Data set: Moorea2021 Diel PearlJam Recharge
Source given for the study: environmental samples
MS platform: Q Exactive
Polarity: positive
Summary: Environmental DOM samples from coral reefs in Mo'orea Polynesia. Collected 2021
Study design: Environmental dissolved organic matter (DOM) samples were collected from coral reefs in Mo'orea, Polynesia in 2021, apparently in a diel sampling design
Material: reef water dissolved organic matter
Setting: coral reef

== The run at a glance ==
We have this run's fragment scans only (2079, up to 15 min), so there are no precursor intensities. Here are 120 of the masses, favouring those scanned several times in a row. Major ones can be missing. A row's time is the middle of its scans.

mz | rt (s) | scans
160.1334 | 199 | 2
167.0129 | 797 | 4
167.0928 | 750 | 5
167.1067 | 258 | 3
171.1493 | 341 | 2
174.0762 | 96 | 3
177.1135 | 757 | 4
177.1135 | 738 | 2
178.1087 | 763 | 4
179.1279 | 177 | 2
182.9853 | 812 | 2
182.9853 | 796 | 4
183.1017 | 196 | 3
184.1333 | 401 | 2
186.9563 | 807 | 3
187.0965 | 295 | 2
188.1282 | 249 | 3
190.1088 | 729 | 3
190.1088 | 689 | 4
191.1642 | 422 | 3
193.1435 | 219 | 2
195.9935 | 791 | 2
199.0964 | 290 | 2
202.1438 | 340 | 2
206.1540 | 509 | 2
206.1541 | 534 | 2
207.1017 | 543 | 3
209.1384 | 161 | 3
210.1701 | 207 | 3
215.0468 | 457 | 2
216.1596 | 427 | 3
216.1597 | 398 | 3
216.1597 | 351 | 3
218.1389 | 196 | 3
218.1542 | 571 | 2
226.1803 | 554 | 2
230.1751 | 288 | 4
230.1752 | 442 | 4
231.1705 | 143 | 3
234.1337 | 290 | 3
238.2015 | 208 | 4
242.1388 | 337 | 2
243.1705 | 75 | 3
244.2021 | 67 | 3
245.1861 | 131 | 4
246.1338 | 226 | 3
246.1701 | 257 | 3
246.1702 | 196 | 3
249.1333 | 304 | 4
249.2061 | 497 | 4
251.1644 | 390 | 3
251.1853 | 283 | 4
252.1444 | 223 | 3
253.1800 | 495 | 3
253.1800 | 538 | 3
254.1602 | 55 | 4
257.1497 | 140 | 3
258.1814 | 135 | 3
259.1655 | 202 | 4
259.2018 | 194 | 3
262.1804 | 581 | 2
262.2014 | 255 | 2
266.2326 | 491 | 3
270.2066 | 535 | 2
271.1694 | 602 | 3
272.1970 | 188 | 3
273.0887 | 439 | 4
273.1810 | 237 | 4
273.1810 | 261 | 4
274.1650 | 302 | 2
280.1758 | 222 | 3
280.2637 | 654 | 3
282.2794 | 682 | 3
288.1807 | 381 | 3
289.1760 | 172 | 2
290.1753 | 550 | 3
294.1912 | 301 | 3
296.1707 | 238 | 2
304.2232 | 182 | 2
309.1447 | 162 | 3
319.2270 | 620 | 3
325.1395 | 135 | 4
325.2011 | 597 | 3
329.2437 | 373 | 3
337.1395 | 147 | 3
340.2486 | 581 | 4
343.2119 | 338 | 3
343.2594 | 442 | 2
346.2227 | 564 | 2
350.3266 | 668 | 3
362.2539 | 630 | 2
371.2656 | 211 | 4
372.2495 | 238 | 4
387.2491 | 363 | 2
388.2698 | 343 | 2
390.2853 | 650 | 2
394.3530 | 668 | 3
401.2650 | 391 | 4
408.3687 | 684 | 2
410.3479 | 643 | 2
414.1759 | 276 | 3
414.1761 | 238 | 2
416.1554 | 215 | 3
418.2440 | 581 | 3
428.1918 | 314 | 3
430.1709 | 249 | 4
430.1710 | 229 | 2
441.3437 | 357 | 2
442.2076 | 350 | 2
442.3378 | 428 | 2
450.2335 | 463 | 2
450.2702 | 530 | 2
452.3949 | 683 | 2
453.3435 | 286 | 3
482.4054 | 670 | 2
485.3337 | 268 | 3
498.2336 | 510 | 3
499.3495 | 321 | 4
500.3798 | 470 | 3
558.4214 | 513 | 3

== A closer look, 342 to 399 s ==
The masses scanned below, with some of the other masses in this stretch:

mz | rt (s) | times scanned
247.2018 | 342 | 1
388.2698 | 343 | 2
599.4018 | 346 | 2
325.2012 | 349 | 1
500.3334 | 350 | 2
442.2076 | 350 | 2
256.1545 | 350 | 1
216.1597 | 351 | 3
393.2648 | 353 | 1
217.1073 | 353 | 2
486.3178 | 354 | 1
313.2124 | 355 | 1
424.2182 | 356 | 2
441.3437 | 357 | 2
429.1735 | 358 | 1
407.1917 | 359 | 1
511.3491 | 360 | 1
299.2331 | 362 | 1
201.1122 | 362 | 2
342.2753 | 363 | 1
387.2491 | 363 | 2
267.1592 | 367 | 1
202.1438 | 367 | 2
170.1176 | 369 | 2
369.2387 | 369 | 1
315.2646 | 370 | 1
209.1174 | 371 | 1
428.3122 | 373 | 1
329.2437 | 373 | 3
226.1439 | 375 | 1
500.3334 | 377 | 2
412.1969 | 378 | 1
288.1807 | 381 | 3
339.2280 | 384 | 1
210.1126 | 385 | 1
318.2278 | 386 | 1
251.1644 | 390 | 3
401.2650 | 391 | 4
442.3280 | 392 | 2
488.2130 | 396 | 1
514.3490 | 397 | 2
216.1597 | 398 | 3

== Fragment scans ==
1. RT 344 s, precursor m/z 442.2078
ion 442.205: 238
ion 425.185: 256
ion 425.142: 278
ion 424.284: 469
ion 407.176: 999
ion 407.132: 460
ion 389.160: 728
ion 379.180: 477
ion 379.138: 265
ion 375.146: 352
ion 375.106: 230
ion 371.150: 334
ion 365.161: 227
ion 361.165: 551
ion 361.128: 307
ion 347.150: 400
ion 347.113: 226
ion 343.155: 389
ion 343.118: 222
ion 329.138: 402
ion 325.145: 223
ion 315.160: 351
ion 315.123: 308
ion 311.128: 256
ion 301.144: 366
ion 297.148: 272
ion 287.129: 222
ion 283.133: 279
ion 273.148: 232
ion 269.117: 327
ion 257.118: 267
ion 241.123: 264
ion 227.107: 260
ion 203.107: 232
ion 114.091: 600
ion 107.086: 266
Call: Composition C21H32NO9+; not identified further. Confidence 1.00.
Peaks: m/z 107.086 C8H11+; m/z 203.107 C13H15O2+; m/z 227.107 C15H15O2+; m/z 241.123 C16H17O2+; m/z 273.148 C17H21O3+; m/z 283.133 C18H19O3+; m/z 297.148 C19H21O3+; m/z 301.144 C18H21O4+; m/z 311.128 C19H19O4+; m/z 315.123 C18H19O5+; m/z 315.160 C19H23O4+; m/z 325.145 C20H21O4+; m/z 329.138 C19H21O5+; m/z 343.118 C19H19O6+; m/z 343.155 C20H23O5+; m/z 347.113 C18H19O7+; m/z 347.150 C19H23O6+; m/z 361.128 C19H21O7+; m/z 361.165 C20H25O6+; m/z 365.161 C19H25O7+ (loss of C2H7NO2); m/z 371.150 C21H23O6+; m/z 379.138 C19H23O8+; m/z 389.160 C21H25O7+ (loss of 2 H2O + NH3); m/z 442.205 C21H32NO9+ precursor

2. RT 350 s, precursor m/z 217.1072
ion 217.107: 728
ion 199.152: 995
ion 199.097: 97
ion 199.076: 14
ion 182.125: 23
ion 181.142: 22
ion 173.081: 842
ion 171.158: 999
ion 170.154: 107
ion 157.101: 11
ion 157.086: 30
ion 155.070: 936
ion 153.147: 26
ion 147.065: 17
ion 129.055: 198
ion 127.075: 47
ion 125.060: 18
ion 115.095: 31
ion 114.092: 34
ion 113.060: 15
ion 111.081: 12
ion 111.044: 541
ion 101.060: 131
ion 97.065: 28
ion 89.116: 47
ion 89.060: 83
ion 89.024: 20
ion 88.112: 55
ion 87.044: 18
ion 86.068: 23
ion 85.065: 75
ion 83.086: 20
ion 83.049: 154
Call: Likely formula C10H16O5 ([M+H]+, ion C10H17O5+). A better scan would help confirm this. Confidence 0.72.
Peaks: m/z 83.049 C5H7O+; m/z 85.065 C5H9O+; m/z 89.060 C4H9O2+; m/z 101.060 C5H9O2+; m/z 111.044 C6H7O2+; m/z 127.075 C7H11O2+ (loss of C3H6O3); m/z 129.055 C6H9O3+ (loss of C4H8O2); m/z 155.070 C8H11O3+ (loss of C2H6O2); m/z 173.081 C8H13O4+ (loss of C2H4O); m/z 199.097 C10H15O4+ (loss of H2O); m/z 217.107 C10H17O5+ precursor

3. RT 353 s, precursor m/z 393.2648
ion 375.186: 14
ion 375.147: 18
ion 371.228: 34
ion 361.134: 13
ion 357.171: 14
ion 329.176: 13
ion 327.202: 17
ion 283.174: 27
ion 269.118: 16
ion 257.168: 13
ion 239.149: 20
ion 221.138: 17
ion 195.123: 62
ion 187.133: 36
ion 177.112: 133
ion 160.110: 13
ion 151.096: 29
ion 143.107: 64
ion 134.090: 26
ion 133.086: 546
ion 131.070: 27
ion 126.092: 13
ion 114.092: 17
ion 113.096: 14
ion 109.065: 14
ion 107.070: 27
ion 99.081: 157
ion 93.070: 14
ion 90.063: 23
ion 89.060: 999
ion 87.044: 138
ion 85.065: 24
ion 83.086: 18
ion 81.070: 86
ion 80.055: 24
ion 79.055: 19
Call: Best formula C23H36O5 as [M+H]+; not identified further.
Peaks: m/z 81.070 C6H9+; m/z 87.044 C4H7O2+; m/z 99.081 C6H11O+; m/z 143.107 C8H15O2+; m/z 195.123 C8H19O5+

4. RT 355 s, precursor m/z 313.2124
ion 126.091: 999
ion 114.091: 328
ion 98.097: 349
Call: Composition C16H29N2O4+; not identified further. Confidence 0.99.
Peaks: m/z 98.097 C6H12N+; m/z 114.091 C6H12NO+; m/z 126.091 C7H12NO+

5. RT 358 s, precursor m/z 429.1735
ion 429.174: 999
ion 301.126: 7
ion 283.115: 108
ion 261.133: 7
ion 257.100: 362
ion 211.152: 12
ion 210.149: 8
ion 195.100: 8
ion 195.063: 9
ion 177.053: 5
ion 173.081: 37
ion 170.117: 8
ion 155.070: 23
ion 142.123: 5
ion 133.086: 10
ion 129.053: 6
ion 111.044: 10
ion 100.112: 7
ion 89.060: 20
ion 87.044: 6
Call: Tentatively O=C(O)CCCCC(=O)OCCOCCOCCOC(=O)CCCCC(=O)O or a related isomer (C18H30O10, [M+Na]+). Confidence 0.51. Likely class: Carboxylic acids and derivatives.
Chance of each structure for C18H30O10 [M+Na]+: O=C(O)CCCCC(=O)OCCOCCOCCOC(=O)CCCCC(=O)O 38%; none of these 62%
Peaks: m/z 89.060 C4H9O2+; m/z 155.070 C8H11O3+; m/z 173.081 C8H13O4+; m/z 257.100 C10H18NaO6+; m/z 283.115 C12H20NaO6+; m/z 429.174 C18H30NaO10+ precursor

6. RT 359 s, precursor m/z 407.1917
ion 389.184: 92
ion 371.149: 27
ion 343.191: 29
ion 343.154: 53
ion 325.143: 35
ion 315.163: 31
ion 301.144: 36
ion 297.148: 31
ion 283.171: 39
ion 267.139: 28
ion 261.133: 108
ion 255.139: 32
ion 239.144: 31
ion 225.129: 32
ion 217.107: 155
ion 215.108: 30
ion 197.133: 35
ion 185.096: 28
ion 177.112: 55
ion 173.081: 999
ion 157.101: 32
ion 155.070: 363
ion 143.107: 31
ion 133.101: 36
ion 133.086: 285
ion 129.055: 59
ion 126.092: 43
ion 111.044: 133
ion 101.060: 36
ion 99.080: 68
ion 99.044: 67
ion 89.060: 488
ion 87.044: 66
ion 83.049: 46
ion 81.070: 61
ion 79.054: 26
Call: Appears at about the same time as scan 5, and together they fit one molecule, C18H30O10, as [M+Na]+ there and [M+H]+ here. That would make the ion C18H31O10+.
Peaks: m/z 81.070 C6H9+; m/z 83.049 C5H7O+; m/z 87.044 C4H7O2+; m/z 89.060 C4H9O2+; m/z 99.044 C5H7O2+; m/z 99.080 C6H11O+; m/z 111.044 C6H7O2+; m/z 129.055 C6H9O3+; m/z 133.086 C6H13O3+; m/z 155.070 C8H11O3+; m/z 173.081 C8H13O4+; m/z 177.112 C8H17O4+; m/z 217.107 C10H17O5+; m/z 261.133 C12H21O6+

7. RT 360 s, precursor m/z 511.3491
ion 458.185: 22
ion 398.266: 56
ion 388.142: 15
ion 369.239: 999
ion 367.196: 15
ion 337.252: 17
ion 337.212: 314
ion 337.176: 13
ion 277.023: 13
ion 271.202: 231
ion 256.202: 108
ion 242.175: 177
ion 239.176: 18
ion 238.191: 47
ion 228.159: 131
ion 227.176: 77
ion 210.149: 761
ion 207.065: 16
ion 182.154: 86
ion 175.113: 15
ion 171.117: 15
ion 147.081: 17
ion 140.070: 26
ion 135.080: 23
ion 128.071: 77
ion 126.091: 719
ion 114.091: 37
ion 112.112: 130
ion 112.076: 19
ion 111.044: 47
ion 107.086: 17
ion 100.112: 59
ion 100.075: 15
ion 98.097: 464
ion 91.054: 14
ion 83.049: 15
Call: Best ion formula, uncertain: C26H47N4O6+. Confidence 0.88.
Peaks: m/z 98.097 C6H12N+; m/z 100.112 C6H14N+; m/z 111.044 C6H7O2+; m/z 112.112 C7H14N+; m/z 126.091 C7H12NO+; m/z 128.071 C6H10NO2+; m/z 182.154 C11H20NO+; m/z 210.149 C12H20NO2+; m/z 227.176 C12H23N2O2+; m/z 228.159 C12H22NO3+; m/z 238.191 C13H24N3O+; m/z 242.175 C13H24NO3+; m/z 256.202 C13H26N3O2+; m/z 271.202 C14H27N2O3+; m/z 337.212 C18H29N2O4+; m/z 369.239 C19H33N2O5+; m/z 398.266 C20H36N3O5+

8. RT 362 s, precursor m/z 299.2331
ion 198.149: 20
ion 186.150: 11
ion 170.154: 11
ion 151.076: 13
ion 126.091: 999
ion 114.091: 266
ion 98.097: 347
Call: Best ion formula, uncertain: C16H31N2O3+. Confidence 0.80.
Peaks: m/z 98.097 C6H12N+; m/z 114.091 C6H12NO+; m/z 126.091 C7H12NO+

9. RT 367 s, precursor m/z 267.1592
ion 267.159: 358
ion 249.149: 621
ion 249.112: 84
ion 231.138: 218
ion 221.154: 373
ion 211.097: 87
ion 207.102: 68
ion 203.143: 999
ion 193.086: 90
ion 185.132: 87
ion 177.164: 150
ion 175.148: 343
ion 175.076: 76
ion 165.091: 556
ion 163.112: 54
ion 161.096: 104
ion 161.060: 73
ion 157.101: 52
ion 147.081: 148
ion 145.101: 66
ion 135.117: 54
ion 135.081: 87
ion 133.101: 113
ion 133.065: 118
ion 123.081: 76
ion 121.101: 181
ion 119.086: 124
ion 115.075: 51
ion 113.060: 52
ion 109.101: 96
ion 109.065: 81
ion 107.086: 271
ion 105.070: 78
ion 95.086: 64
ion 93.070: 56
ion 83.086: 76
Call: Level 3: related to the [M+H]+ ion of Damsin, C=C1C(=O)OC2C1CCC(C)C1CCC(=O)C12C, with +H2O (+18.0106 Da). Ion formula C15H23O4+. The formula is firmer than the structure.
Peaks: m/z 93.070 C7H9+; m/z 95.086 C7H11+; m/z 105.070 C8H9+; m/z 107.086 C8H11+; m/z 109.065 C7H9O+; m/z 115.075 C6H11O2+; m/z 119.086 C9H11+; m/z 121.101 C9H13+; m/z 123.081 C8H11O+; m/z 133.065 C9H9O+; m/z 133.101 C10H13+; m/z 135.081 C9H11O+; m/z 145.101 C11H13+; m/z 147.081 C10H11O+; m/z 157.101 C12H13+; m/z 161.096 C11H13O+; m/z 163.112 C11H15O+; m/z 165.091 C10H13O2+; m/z 175.148 C13H19+ (loss of C2H4O4); m/z 185.132 C14H17+; m/z 193.086 C11H13O3+ (loss of C4H10O); m/z 203.143 C14H19O+ (loss of CH2O2 + H2O); m/z 207.102 C12H15O3+ (loss of C3H8O); m/z 221.154 C14H21O2+ (loss of CH2O2); m/z 231.138 C15H19O2+ (loss of 2 H2O); m/z 249.149 C15H21O3+ (loss of H2O); m/z 267.159 C15H23O4+ precursor

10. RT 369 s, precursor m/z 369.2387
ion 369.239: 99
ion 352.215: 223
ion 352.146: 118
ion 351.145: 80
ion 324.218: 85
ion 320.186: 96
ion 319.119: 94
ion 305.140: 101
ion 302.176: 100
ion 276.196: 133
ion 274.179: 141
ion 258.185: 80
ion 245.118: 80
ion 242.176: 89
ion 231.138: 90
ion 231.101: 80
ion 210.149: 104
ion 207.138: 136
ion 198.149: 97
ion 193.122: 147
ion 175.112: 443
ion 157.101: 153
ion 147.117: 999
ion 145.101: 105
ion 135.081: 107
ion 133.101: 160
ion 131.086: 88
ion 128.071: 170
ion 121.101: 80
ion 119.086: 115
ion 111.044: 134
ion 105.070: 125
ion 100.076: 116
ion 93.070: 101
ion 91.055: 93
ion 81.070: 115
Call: Best ion formula, uncertain: C19H33N2O5+. Confidence 0.81.
Peaks: m/z 81.070 C6H9+; m/z 91.055 C7H7+; m/z 93.070 C7H9+; m/z 100.076 C5H10NO+; m/z 105.070 C8H9+; m/z 111.044 C6H7O2+; m/z 119.086 C9H11+; m/z 121.101 C9H13+; m/z 128.071 C6H10NO2+; m/z 131.086 C10H11+; m/z 133.101 C10H13+; m/z 135.081 C9H11O+; m/z 145.101 C11H13+; m/z 147.117 C11H15+; m/z 157.101 C12H13+; m/z 175.112 C12H15O+; m/z 193.122 C12H17O2+; m/z 198.149 C11H20NO2+; m/z 207.138 C13H19O2+; m/z 210.149 C12H20NO2+; m/z 242.176 C13H24NO3+; m/z 258.185 C17H24NO+; m/z 276.196 C17H26NO2+ (loss of C2H7NO3); m/z 302.176 C18H24NO3+; m/z 320.186 C18H26NO4+; m/z 324.218 C18H30NO4+ (loss of CH3NO); m/z 369.239 C19H33N2O5+ precursor

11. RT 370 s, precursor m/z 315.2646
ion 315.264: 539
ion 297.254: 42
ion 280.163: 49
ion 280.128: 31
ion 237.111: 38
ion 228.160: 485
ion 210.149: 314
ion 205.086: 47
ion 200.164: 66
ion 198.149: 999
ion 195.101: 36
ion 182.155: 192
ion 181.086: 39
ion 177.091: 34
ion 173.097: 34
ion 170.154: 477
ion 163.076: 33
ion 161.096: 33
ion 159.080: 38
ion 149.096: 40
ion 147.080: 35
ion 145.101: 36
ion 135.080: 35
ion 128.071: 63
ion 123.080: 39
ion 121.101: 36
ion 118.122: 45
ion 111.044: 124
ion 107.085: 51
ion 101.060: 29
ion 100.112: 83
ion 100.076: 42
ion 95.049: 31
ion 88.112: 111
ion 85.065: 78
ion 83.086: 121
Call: Likely formula C17H34N2O3 ([M+H]+, ion C17H35N2O3+). Confidence 0.97. Likely class: Fatty Acyls.
Chance of each structure for C17H34N2O3 [M+H]+: CCCCCNC(=O)CCCCC(=O)NCCCCCCO (in silico) 17%; none of these 83%
Peaks: m/z 83.086 C6H11+; m/z 85.065 C5H9O+; m/z 88.112 C5H14N+; m/z 100.076 C5H10NO+; m/z 100.112 C6H14N+; m/z 107.085 C8H11+; m/z 111.044 C6H7O2+; m/z 118.122 C6H16NO+; m/z 128.071 C6H10NO2+; m/z 170.154 C10H20NO+; m/z 182.155 C11H20NO+; m/z 198.149 C11H20NO2+; m/z 200.164 C11H22NO2+; m/z 228.160 C12H22NO3+ (loss of C5H13N); m/z 297.254 C17H33N2O2+ (loss of H2O); m/z 315.264 C17H35N2O3+ precursor

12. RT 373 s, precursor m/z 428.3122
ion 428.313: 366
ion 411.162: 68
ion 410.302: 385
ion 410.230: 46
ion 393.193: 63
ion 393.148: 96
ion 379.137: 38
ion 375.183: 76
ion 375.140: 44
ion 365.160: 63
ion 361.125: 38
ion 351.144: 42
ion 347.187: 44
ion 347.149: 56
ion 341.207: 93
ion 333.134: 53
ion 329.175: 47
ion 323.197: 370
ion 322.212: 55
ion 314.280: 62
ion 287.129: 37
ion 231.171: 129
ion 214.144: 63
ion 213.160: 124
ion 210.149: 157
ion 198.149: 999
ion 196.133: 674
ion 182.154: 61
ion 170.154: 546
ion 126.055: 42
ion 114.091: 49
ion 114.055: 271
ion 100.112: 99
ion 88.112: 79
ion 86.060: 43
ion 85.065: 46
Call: Likely formula C22H41N3O5 ([M+H]+, ion C22H42N3O5+). Confidence 0.90.
Peaks: m/z 85.065 C5H9O+; m/z 86.060 C4H8NO+; m/z 88.112 C5H14N+; m/z 100.112 C6H14N+; m/z 114.055 C5H8NO2+; m/z 114.091 C6H12NO+; m/z 126.055 C6H8NO2+; m/z 170.154 C10H20NO+; m/z 182.154 C11H20NO+; m/z 196.133 C11H18NO2+; m/z 198.149 C11H20NO2+; m/z 210.149 C12H20NO2+; m/z 213.160 C11H21N2O2+; m/z 214.144 C11H20NO3+; m/z 231.171 C11H23N2O3+; m/z 314.280 C17H36N3O2+; m/z 341.207 C17H29N2O5+ (loss of C5H13N); m/z 410.302 C22H40N3O4+ (loss of H2O); m/z 428.313 C22H42N3O5+ precursor

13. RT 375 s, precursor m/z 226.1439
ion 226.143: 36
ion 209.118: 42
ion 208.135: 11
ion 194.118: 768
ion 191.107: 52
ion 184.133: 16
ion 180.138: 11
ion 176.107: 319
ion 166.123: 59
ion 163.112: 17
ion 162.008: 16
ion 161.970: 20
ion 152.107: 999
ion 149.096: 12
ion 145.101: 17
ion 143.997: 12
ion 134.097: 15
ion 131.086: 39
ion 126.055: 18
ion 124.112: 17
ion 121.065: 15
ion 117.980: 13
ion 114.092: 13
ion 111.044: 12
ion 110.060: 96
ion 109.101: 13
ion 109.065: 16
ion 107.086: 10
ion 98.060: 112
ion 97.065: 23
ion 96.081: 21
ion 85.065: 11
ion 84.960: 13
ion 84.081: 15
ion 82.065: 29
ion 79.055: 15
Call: Likely formula C12H19NO3 ([M+H]+, ion C12H20NO3+). Confidence 0.87.
Peaks: m/z 98.060 C5H8NO+; m/z 110.060 C6H8NO+; m/z 152.107 C9H14NO+ (loss of C3H6O2); m/z 166.123 C10H16NO+ (loss of C2H4O2); m/z 176.107 C11H14NO+; m/z 191.107 C12H15O2+ (loss of H2O + NH3); m/z 194.118 C11H16NO2+ (loss of CH4O); m/z 209.118 C12H17O3+ (loss of NH3); m/z 226.143 C12H20NO3+ precursor

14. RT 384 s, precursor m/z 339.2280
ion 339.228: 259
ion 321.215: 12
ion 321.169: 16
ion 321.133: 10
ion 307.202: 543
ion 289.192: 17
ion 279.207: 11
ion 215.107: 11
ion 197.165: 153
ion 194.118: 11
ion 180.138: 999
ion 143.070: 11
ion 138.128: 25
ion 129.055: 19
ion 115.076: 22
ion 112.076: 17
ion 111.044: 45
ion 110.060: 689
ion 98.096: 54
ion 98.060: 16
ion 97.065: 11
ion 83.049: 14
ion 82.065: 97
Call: Likely formula C18H30N2O4 ([M+H]+, ion C18H31N2O4+). Confidence 0.87.
Peaks: m/z 82.065 C5H8N+; m/z 98.096 C6H12N+; m/z 110.060 C6H8NO+; m/z 111.044 C6H7O2+; m/z 180.138 C11H18NO+; m/z 197.165 C11H21N2O+; m/z 307.202 C17H27N2O3+ (loss of CH4O); m/z 339.228 C18H31N2O4+ precursor

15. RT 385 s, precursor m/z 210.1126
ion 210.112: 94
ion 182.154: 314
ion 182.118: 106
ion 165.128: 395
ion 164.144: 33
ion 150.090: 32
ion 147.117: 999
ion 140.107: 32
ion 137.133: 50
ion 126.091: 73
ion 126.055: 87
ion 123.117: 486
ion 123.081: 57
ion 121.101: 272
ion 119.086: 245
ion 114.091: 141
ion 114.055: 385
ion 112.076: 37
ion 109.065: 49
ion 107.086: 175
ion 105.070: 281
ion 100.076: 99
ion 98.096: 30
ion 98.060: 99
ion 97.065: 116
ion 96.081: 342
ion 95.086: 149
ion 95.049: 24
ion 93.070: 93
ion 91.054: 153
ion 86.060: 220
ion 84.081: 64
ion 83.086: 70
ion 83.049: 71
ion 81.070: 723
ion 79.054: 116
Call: Composition C11H16NO3+; not identified further. Confidence 0.97.
Peaks: m/z 79.054 C6H7+; m/z 81.070 C6H9+; m/z 83.049 C5H7O+; m/z 83.086 C6H11+; m/z 84.081 C5H10N+; m/z 86.060 C4H8NO+; m/z 91.054 C7H7+; m/z 93.070 C7H9+; m/z 95.086 C7H11+; m/z 96.081 C6H10N+; m/z 97.065 C6H9O+; m/z 98.060 C5H8NO+; m/z 100.076 C5H10NO+; m/z 105.070 C8H9+; m/z 107.086 C8H11+; m/z 109.065 C7H9O+; m/z 114.055 C5H8NO2+ (loss of C6H8O); m/z 114.091 C6H12NO+ (loss of C5H4O2); m/z 119.086 C9H11+ (loss of C2H5NO3); m/z 121.101 C9H13+ (loss of C2H3NO3); m/z 123.081 C8H11O+ (loss of C3H5NO2); m/z 123.117 C9H15+ (loss of C2HNO3); m/z 126.055 C6H8NO2+ (loss of C5H8O); m/z 126.091 C7H12NO+ (loss of C4H4O2); m/z 182.118 C10H16NO2+ (loss of CO); m/z 210.112 C11H16NO3+ precursor

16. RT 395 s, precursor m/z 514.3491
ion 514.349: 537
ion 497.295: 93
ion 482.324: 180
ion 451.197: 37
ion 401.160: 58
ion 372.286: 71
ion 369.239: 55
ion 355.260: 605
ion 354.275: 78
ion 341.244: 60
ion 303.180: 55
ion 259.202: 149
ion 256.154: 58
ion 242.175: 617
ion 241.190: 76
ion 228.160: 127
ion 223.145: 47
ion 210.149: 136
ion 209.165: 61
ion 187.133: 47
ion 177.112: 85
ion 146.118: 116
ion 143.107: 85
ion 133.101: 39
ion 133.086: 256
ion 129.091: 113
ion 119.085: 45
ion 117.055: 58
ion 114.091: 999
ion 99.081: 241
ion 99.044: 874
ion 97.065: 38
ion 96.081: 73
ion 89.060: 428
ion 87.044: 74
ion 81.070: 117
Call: Likely formula C26H47N3O7 ([M+H]+, ion C26H48N3O7+). Confidence 0.98. Likely class: Fatty Acyls.
Chance of each structure for C26H47N3O7 [M+H]+: COC(=O)CCCCCNC(=O)CCCCCNC(=O)CCCCCNC(=O)CCCCC(=O)OC 44%; none of these 56%
Peaks: m/z 81.070 C6H9+; m/z 87.044 C4H7O2+; m/z 96.081 C6H10N+; m/z 99.044 C5H7O2+; m/z 99.081 C6H11O+; m/z 114.091 C6H12NO+; m/z 117.055 C5H9O3+; m/z 119.085 C9H11+; m/z 129.091 C7H13O2+; m/z 143.107 C8H15O2+; m/z 146.118 C7H16NO2+; m/z 187.133 C10H19O3+; m/z 209.165 C12H21N2O+; m/z 210.149 C12H20NO2+; m/z 223.145 C12H19N2O2+; m/z 228.160 C12H22NO3+; m/z 242.175 C13H24NO3+; m/z 259.202 C13H27N2O3+; m/z 303.180 C15H27O6+; m/z 341.244 C18H33N2O4+; m/z 354.275 C19H36N3O3+; m/z 355.260 C19H35N2O4+; m/z 369.239 C19H33N2O5+; m/z 372.286 C19H38N3O4+; m/z 482.324 C25H44N3O6+ (loss of CH4O); m/z 514.349 C26H48N3O7+ precursor

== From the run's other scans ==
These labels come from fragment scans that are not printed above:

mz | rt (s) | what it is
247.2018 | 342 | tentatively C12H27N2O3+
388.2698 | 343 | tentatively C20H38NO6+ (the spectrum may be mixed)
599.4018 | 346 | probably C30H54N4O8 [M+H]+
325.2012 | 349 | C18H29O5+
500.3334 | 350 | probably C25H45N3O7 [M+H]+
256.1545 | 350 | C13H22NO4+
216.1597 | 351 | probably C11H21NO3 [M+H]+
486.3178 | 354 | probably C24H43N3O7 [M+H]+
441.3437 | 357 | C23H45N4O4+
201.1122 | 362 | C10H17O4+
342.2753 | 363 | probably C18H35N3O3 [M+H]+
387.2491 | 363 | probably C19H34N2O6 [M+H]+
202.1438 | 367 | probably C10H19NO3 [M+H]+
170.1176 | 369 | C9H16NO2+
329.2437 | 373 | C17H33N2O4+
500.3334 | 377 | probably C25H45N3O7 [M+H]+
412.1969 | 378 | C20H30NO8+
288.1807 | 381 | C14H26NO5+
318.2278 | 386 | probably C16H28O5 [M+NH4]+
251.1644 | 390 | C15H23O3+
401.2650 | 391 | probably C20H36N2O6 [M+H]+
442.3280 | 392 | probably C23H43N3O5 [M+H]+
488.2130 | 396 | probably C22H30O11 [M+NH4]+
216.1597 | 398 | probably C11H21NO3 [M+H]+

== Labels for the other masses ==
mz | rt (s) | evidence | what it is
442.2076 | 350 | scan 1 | C21H32NO9+
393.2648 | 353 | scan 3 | probably C23H36O5 [M+H]+
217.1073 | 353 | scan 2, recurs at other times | probably C10H16O5 [M+H]+ (perhaps background, or a peak's tail)
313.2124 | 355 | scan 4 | C16H29N2O4+
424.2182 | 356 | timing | probably [M+NH4]+ of the molecule that gives 429.1735 (tentatively O=C(O)CCCCC(=O)OCCOCCOCCOC(=O)CCCCC(=O)O or an isomer), usually a lab contaminant
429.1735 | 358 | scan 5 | tentatively O=C(O)CCCCC(=O)OCCOCCOCCOC(=O)CCCCC(=O)O or an isomer, C18H30O10 [M+Na]+, usually a lab contaminant
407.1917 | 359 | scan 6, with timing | probably [M+H]+ of the molecule that gives 429.1735 (tentatively O=C(O)CCCCC(=O)OCCOCCOCCOC(=O)CCCCC(=O)O or an isomer), usually a lab contaminant
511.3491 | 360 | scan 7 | tentatively C26H47N4O6+
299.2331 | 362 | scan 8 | tentatively C16H31N2O3+
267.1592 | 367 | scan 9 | C15H23O4+
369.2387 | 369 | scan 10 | tentatively C19H33N2O5+
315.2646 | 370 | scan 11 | probably C17H34N2O3 [M+H]+
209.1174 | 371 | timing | probably [M+H-NH3]+ of the molecule that gives 226.1439 (C12H19NO3)
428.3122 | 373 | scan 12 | probably C22H41N3O5 [M+H]+
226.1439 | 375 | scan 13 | probably C12H19NO3 [M+H]+
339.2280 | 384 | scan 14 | probably C18H30N2O4 [M+H]+
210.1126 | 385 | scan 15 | C11H16NO3+
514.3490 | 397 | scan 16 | probably C26H47N3O7 [M+H]+

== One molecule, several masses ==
- At 358 s, 3 masses probably come from one molecule, tentatively O=C(O)CCCCC(=O)OCCOCCOCCOC(=O)CCCCC(=O)O or an isomer (C18H30O10), usually a lab contaminant: 429.1735 [M+Na]+, 407.1917 [M+H]+ and 424.2182 [M+NH4]+.
- At 375 s, 2 masses probably come from one molecule, C12H19NO3: 226.1439 [M+H]+ and 209.1174 [M+H-NH3]+.